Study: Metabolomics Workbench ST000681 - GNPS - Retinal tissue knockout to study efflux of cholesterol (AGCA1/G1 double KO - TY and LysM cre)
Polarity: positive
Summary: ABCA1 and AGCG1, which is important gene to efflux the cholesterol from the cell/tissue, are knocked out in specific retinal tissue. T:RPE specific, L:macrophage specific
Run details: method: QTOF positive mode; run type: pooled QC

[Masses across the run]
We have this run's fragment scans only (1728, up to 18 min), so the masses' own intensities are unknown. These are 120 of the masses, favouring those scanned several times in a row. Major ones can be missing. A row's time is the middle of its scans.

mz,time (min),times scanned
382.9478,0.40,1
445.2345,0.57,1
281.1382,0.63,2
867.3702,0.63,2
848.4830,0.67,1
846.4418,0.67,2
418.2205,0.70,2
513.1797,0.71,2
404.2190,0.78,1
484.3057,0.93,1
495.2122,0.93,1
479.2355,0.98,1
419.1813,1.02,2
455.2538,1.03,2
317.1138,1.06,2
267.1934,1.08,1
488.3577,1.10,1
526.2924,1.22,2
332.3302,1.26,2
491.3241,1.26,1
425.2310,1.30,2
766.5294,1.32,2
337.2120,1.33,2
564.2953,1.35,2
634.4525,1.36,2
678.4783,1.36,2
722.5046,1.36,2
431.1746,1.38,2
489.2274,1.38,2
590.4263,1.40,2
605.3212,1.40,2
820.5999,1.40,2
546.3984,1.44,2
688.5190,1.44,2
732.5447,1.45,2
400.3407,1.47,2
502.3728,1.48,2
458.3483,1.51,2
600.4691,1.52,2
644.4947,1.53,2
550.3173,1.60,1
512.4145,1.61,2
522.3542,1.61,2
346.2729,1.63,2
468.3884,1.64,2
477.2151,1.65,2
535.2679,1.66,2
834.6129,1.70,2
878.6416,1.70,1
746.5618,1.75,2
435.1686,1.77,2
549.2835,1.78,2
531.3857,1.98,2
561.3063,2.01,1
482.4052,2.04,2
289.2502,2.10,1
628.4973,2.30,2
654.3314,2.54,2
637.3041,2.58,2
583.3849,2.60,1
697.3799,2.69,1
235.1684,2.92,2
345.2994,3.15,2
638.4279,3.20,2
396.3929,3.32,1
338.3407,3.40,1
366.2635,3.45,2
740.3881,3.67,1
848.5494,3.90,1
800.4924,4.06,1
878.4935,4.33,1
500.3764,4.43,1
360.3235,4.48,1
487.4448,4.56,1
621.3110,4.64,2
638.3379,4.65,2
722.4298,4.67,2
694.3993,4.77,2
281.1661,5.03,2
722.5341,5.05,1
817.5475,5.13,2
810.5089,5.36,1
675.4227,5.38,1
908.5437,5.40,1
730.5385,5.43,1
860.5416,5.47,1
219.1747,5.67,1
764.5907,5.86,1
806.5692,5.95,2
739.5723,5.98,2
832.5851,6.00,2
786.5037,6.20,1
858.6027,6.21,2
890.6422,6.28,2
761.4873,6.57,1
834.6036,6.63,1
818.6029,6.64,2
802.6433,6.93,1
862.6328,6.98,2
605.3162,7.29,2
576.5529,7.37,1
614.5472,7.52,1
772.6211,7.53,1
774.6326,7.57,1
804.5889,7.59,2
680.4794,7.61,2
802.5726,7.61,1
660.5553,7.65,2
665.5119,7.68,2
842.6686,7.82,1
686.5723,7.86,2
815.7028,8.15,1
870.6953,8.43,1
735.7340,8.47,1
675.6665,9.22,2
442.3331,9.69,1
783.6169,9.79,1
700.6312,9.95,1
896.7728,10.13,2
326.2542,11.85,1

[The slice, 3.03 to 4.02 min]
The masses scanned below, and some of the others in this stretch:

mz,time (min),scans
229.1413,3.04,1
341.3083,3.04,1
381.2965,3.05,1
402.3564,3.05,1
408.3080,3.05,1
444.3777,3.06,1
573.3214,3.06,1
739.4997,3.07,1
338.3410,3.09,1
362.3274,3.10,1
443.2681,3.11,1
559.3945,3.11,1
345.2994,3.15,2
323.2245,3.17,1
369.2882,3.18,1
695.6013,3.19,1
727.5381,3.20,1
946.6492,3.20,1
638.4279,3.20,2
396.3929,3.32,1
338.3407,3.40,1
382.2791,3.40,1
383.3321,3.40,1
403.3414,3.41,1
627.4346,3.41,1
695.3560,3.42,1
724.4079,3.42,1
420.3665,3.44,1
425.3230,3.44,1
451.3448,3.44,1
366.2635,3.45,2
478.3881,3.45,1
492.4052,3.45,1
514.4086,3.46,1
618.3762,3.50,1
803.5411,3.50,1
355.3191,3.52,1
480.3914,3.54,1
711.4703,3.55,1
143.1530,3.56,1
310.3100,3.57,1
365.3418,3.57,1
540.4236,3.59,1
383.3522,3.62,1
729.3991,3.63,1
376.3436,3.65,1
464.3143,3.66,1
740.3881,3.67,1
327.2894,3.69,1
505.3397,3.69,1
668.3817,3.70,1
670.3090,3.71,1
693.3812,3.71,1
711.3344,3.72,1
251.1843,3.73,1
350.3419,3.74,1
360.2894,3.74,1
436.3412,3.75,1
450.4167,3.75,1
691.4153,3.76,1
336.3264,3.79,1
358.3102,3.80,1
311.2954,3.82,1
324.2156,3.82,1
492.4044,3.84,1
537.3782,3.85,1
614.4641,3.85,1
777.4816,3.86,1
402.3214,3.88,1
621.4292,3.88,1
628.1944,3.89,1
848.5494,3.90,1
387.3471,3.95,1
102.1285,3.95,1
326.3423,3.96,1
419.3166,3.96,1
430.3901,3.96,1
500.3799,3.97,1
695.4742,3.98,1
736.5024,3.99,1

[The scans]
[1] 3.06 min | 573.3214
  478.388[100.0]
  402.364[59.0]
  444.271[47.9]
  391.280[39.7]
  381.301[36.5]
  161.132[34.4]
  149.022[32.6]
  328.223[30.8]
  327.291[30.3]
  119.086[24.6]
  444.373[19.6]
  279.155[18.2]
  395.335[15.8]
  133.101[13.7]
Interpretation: Low-mass fragments fit 161.132 C12H17+, 133.101 C10H13+, 119.086 C9H11+.

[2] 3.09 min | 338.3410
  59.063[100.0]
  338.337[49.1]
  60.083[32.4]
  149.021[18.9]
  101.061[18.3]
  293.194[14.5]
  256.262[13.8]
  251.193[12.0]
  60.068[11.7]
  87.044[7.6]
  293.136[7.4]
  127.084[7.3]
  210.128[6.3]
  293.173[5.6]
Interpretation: Best ion formula, uncertain: C22H44NO+. This spectrum alone may not be enough to confirm it. Some main peaks are unassigned, so the spectrum may be mixed.

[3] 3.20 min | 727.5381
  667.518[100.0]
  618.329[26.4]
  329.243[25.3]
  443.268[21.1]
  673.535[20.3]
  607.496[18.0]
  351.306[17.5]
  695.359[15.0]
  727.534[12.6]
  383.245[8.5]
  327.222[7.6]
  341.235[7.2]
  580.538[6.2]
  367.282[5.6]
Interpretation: Ranked ion formulas (unconfirmed): C40H76N2O7P+ 0.15. Losses from the precursor: C2H4O2 to 667.518.

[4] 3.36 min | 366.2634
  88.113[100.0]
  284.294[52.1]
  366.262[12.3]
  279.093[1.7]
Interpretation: Best ion formula, uncertain: C21H36NO4+. May be an in-source fragment.
Annotated peaks:
366.262 C21H36NO4+ (precursor)
88.113 C5H14N+

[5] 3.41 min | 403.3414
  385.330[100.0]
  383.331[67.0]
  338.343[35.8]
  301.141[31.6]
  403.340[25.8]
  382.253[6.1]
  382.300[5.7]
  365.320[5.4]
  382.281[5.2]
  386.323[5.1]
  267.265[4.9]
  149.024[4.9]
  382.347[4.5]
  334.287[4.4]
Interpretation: Ion formula C23H47O5+; adduct and structure open. This scan alone may not settle the call. Some main peaks are unassigned, so the spectrum may be mixed.

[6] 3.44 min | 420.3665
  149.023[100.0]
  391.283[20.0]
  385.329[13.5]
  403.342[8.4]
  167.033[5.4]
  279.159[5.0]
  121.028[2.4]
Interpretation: Ion formula C23H50NO5+; adduct and structure open. This scan alone may not settle the call.

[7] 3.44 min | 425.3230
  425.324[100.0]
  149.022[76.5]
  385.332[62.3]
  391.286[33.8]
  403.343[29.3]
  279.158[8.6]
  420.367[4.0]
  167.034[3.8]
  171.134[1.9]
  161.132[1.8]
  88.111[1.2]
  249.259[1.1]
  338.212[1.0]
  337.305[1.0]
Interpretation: Ion formula C23H46NaO5+; adduct and structure open. This ion alone may not settle the call.

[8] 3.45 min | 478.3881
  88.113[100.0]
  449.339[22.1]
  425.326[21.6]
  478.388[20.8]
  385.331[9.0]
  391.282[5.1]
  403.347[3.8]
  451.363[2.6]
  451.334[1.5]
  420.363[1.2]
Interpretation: Best ion formula, uncertain: C29H52NO4+. This scan alone may not settle the call.

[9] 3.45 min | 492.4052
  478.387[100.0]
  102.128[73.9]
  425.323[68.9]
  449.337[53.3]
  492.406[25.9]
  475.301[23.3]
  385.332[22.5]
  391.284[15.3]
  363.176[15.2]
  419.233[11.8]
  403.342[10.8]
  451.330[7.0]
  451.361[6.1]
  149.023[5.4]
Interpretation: Best ion formula, uncertain: C30H54NO4+. This spectrum alone may not be enough to confirm it.
Annotated peaks:
492.406 C30H54NO4+ (precursor)
478.387 C29H52NO4+ (CH2 lost)
403.342 C26H45NO2+•
391.284 C24H39O4+
385.332 C23H45O4+
149.023 C8H5O3+

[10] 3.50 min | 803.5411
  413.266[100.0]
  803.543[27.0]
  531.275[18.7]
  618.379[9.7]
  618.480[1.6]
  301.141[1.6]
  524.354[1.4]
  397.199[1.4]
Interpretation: Best ion formula, uncertain: C48H76NaO8+. This scan alone may not settle the call.

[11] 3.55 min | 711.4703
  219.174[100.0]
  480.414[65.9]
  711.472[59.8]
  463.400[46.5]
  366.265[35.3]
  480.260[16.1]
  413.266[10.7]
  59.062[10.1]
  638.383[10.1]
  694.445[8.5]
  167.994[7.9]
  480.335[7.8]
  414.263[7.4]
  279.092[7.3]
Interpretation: Ranked ion formulas (unconfirmed): C40H63N4O7+ 0.16.

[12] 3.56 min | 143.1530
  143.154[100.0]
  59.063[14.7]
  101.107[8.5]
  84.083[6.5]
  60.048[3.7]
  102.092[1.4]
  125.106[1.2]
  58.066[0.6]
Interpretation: Ion C8H19N2+, likely [M+H]+ of C8H18N2; structure open.

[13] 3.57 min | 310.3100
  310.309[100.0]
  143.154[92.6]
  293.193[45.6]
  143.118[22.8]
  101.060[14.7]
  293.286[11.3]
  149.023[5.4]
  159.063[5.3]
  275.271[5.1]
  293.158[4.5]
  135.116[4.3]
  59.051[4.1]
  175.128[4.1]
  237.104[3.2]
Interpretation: Best ion formula, uncertain: C20H40NO+. This spectrum alone may not be enough to confirm it. Some main peaks are unassigned, so the spectrum may be mixed.

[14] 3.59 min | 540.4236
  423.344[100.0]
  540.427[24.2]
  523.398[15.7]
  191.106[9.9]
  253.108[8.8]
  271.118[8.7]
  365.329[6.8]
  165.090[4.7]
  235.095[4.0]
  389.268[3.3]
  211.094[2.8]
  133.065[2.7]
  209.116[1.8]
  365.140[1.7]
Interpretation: Ranked ion formulas (unconfirmed): C31H58NO6+ 0.76. Assuming C31H58NO6+: assigned product ions: 523.398 C31H55O6+, 423.344 C26H47O4+, 271.118 C13H19O6+, 253.108 C13H17O5+, 191.106 C12H15O2+, 165.090 C10H13O2+. Losses from the precursor: NH3 to 523.398.

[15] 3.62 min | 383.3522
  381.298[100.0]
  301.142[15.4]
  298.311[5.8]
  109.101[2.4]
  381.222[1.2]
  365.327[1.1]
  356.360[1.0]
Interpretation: Best ion formula, uncertain: C24H47O3+. This ion alone may not settle the call. Some main peaks are unassigned, so the spectrum may be mixed.

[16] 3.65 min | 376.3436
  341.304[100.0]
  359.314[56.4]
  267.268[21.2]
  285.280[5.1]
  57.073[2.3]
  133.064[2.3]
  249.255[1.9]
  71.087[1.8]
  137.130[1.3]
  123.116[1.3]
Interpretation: Ion C21H46NO4+, likely [M+NH4]+ of C21H42O4; structure open. Class: Glycerolipids.
Annotated peaks:
359.314 C21H43O4+ (NH3 lost)
341.304 C21H41O3+ (H2O + NH3 lost)
285.280 C18H37O2+ (C3H9NO2 lost)
267.268 C18H35O+

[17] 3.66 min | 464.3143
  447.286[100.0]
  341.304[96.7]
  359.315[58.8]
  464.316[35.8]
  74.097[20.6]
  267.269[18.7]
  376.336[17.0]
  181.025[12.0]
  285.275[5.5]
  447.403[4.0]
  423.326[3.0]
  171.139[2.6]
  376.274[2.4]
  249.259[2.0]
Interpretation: Best ion formula, uncertain: C23H47NO6P+.
Annotated peaks:
464.316 C23H47NO6P+ (precursor)
447.286 C23H44O6P+ (NH3 lost)
341.304 C21H41O3+
267.269 C18H35O+
181.025 C5H10O5P+

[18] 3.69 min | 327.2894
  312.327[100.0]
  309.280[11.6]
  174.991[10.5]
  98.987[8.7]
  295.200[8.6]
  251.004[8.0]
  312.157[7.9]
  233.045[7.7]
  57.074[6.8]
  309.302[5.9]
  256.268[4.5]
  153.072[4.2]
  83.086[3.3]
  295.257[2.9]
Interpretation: Best ion formula, uncertain: C20H39O3+. Some main peaks are unassigned, so the spectrum may be mixed.

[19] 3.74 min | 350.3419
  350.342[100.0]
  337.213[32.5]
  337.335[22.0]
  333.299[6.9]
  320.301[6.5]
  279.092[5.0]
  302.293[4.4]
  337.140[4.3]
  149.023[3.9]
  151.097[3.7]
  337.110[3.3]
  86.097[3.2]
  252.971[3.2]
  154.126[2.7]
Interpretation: Best ion formula, uncertain: C23H44NO+. This spectrum alone may not be enough to confirm it.

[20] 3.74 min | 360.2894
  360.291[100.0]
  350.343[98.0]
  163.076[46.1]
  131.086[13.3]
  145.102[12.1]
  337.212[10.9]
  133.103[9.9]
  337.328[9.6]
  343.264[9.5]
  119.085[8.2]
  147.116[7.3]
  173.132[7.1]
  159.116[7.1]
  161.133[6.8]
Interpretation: Ion formula C23H38NO2+; adduct and structure open.

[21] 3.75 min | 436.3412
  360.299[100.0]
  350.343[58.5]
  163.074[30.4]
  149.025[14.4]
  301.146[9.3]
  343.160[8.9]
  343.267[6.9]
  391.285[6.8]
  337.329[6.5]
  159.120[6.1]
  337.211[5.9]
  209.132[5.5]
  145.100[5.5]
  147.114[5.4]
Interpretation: Best ion formula, uncertain: C26H46NO4+.

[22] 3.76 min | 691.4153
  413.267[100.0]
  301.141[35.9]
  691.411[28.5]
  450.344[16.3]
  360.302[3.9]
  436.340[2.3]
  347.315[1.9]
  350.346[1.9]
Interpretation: Best ion formula, uncertain: C40H60NaO8+. This scan alone may not settle the call.
Annotated peaks:
691.411 C40H60NaO8+ (precursor)
450.344 C29H47NaO2+•

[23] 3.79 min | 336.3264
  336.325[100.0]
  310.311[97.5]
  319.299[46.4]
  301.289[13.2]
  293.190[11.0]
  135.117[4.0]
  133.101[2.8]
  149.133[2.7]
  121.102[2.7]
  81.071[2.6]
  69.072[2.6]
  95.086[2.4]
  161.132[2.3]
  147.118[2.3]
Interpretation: Best ion formula, uncertain: C22H42NO+.
Annotated peaks:
336.325 C22H42NO+ (precursor)
319.299 C22H39O+ (NH3 lost)
310.311 C20H40NO+ (C2H2 lost)
301.289 C22H37+ (H2O + NH3 lost)
135.117 C10H15+

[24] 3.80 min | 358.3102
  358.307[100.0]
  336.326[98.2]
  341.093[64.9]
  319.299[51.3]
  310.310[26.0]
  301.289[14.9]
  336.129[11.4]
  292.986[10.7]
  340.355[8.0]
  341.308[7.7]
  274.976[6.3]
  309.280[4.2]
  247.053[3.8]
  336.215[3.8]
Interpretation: Best ion formula, uncertain: C22H41NNaO+. This ion alone may not settle the call.

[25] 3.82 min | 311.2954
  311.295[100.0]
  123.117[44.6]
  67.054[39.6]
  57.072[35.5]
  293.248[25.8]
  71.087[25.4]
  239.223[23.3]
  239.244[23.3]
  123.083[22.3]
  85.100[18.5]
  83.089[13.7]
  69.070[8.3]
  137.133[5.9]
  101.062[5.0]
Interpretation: Ion formula C20H39O2+; adduct and structure open. This scan alone may not settle the call.

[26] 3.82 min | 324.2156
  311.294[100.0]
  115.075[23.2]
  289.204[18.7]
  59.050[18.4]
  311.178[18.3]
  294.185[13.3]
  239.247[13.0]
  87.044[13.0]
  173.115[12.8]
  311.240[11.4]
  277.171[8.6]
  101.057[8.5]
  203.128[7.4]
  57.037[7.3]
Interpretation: Low-mass fragments fit 115.075 C6H11O2+, 87.044 C4H7O2+, 59.050 C3H7O+.

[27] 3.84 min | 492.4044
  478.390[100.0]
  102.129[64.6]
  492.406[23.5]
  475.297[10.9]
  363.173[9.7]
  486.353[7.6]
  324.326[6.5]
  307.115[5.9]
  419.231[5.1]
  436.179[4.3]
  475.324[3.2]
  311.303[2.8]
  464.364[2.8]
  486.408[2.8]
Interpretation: Best ion formula, uncertain: C30H54NO4+. This scan alone may not settle the call.
Annotated peaks:
492.406 C30H54NO4+ (precursor)
478.390 C29H52NO4+ (CH2 lost)
324.326 C21H42NO+

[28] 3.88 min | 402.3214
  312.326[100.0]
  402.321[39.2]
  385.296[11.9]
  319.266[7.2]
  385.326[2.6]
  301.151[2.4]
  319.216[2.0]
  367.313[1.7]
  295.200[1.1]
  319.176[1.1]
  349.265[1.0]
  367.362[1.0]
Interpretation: Best ion formula, uncertain: C22H44NO5+.
Annotated peaks:
402.321 C22H44NO5+ (precursor)
385.296 C22H41O5+ (NH3 lost)
312.326 C20H42NO+ (C2H2O4 lost)

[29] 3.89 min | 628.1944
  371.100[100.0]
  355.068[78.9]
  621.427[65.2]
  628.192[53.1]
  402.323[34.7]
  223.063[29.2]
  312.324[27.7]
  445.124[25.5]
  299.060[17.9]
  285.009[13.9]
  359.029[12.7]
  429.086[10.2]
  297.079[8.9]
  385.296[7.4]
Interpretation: Reads as siloxane background ion. This scan alone may not settle the call.

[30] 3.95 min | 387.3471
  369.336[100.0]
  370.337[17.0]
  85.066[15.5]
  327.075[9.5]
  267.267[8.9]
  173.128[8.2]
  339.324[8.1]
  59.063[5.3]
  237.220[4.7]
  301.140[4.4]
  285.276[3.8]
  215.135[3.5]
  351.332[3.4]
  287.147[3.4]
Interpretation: Ion C23H47O4+, likely [M+H]+ of C23H46O4; structure open.
Possible structures for C23H46O4 [M+H]+ (probability):
0.34 [3-hydroxy-2-(hydroxymethyl)-2-methylpropyl] octadecanoate, CCCCCCCCCCCCCCCCCC(=O)OCC(C)(CO)CO
0.66 none of these
Annotated peaks:
369.336 C23H45O3+ (H2O lost)
339.324 C22H43O2+ (CH4O2 lost)
267.267 C18H35O+

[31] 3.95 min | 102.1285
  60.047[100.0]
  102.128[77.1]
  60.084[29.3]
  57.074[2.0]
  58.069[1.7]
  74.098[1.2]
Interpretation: Best ion formula, uncertain: C6H16N+. Some main peaks are unassigned, so the spectrum may be mixed.

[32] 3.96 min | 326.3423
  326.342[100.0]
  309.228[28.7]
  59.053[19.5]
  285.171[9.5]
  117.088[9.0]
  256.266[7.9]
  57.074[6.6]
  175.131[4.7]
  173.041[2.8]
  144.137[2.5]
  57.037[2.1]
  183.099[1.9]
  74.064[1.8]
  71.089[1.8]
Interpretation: Ion formula C21H44NO+; adduct and structure open.

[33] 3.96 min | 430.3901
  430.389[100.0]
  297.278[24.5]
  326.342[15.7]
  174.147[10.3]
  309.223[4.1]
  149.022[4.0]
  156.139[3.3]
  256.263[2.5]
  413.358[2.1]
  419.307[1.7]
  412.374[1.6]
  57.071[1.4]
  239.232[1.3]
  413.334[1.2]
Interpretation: Best ion formula, uncertain: C25H52NO4+.
Annotated peaks:
430.389 C25H52NO4+ (precursor)
326.342 C21H44NO+
297.278 C19H37O2+
256.263 C16H34NO+
174.147 C9H20NO2+
156.139 C9H18NO+

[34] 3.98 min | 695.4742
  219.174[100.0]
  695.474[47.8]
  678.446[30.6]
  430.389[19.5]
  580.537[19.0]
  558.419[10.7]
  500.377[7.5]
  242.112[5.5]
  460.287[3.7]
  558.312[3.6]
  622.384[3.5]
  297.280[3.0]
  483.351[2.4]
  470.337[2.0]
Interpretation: Best ion formula, uncertain: C40H63N4O6+.
Annotated peaks:
695.474 C40H63N4O6+ (precursor)
678.446 C40H60N3O6+ (NH3 lost)
558.419 C37H54N2O2+•
430.389 C25H52NO4+
242.112 C10H16N3O4+
219.174 C15H23O+

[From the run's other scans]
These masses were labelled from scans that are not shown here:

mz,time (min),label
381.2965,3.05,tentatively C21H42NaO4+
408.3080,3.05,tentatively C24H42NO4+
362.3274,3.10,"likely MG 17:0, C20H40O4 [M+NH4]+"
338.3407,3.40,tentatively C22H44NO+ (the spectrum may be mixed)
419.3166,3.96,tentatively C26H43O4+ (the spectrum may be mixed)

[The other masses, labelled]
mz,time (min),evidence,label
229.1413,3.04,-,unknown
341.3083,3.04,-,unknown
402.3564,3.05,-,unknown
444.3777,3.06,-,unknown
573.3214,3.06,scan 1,unknown
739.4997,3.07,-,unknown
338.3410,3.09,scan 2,tentatively C22H44NO+ (the spectrum may be mixed)
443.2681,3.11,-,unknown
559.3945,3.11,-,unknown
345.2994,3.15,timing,probably [M+H]+ of the molecule that gives 362.3274 (likely MG 17:0)
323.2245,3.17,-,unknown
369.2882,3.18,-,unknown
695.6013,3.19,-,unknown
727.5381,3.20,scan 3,unknown
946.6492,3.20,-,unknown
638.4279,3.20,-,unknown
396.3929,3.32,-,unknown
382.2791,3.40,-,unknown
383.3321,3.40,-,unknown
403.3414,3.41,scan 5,probably C23H47O5+ (the spectrum may be mixed)
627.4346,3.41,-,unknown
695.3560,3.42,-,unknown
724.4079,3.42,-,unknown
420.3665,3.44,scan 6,probably C23H50NO5+
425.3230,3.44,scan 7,probably C23H46NaO5+
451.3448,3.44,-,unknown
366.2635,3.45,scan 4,tentatively C21H36NO4+
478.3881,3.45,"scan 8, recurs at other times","tentatively C29H52NO4+ (perhaps background, or a peak's tail)"
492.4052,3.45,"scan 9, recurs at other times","tentatively C30H54NO4+ (perhaps background, or a peak's tail)"
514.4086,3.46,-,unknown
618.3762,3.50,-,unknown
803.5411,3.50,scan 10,tentatively C48H76NaO8+
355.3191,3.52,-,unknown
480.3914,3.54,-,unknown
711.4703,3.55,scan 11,unknown
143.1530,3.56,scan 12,probably C8H18N2 [M+H]+
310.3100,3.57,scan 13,tentatively C20H40NO+ (the spectrum may be mixed)
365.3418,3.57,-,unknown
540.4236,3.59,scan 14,unknown
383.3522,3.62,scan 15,tentatively C24H47O3+ (the spectrum may be mixed)
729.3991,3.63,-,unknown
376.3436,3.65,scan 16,probably C21H42O4 [M+NH4]+
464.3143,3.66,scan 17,tentatively C23H47NO6P+
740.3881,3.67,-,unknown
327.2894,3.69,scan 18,tentatively C20H39O3+ (the spectrum may be mixed)
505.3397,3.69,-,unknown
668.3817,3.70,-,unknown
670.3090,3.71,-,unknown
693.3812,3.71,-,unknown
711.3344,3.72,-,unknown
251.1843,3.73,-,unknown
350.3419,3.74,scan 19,tentatively C23H44NO+
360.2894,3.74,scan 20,probably C23H38NO2+
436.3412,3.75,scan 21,tentatively C26H46NO4+
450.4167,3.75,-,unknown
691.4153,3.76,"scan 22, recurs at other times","tentatively C40H60NaO8+ (perhaps background, or a peak's tail)"
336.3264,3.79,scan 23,tentatively C22H42NO+
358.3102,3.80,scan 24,tentatively C22H41NNaO+
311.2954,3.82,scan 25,probably C20H39O2+
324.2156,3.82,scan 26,unknown
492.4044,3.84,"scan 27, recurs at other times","tentatively C30H54NO4+ (perhaps background, or a peak's tail)"
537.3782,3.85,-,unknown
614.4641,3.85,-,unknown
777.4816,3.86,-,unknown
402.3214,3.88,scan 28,tentatively C22H44NO5+
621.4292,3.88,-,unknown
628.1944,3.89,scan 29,probably a siloxane background ion
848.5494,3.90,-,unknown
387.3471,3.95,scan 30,probably C23H46O4 [M+H]+
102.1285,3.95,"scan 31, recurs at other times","tentatively C6H16N+ (the spectrum may be mixed) (perhaps background, or a peak's tail)"
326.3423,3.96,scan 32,probably C21H44NO+
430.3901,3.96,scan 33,tentatively C25H52NO4+
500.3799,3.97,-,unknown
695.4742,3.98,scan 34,tentatively C40H63N4O6+
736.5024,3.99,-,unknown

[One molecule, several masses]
- At 3.10 min, 2 masses probably come from one molecule, likely MG 17:0 (C20H40O4): 362.3274 [M+NH4]+ and 345.2994 [M+H]+.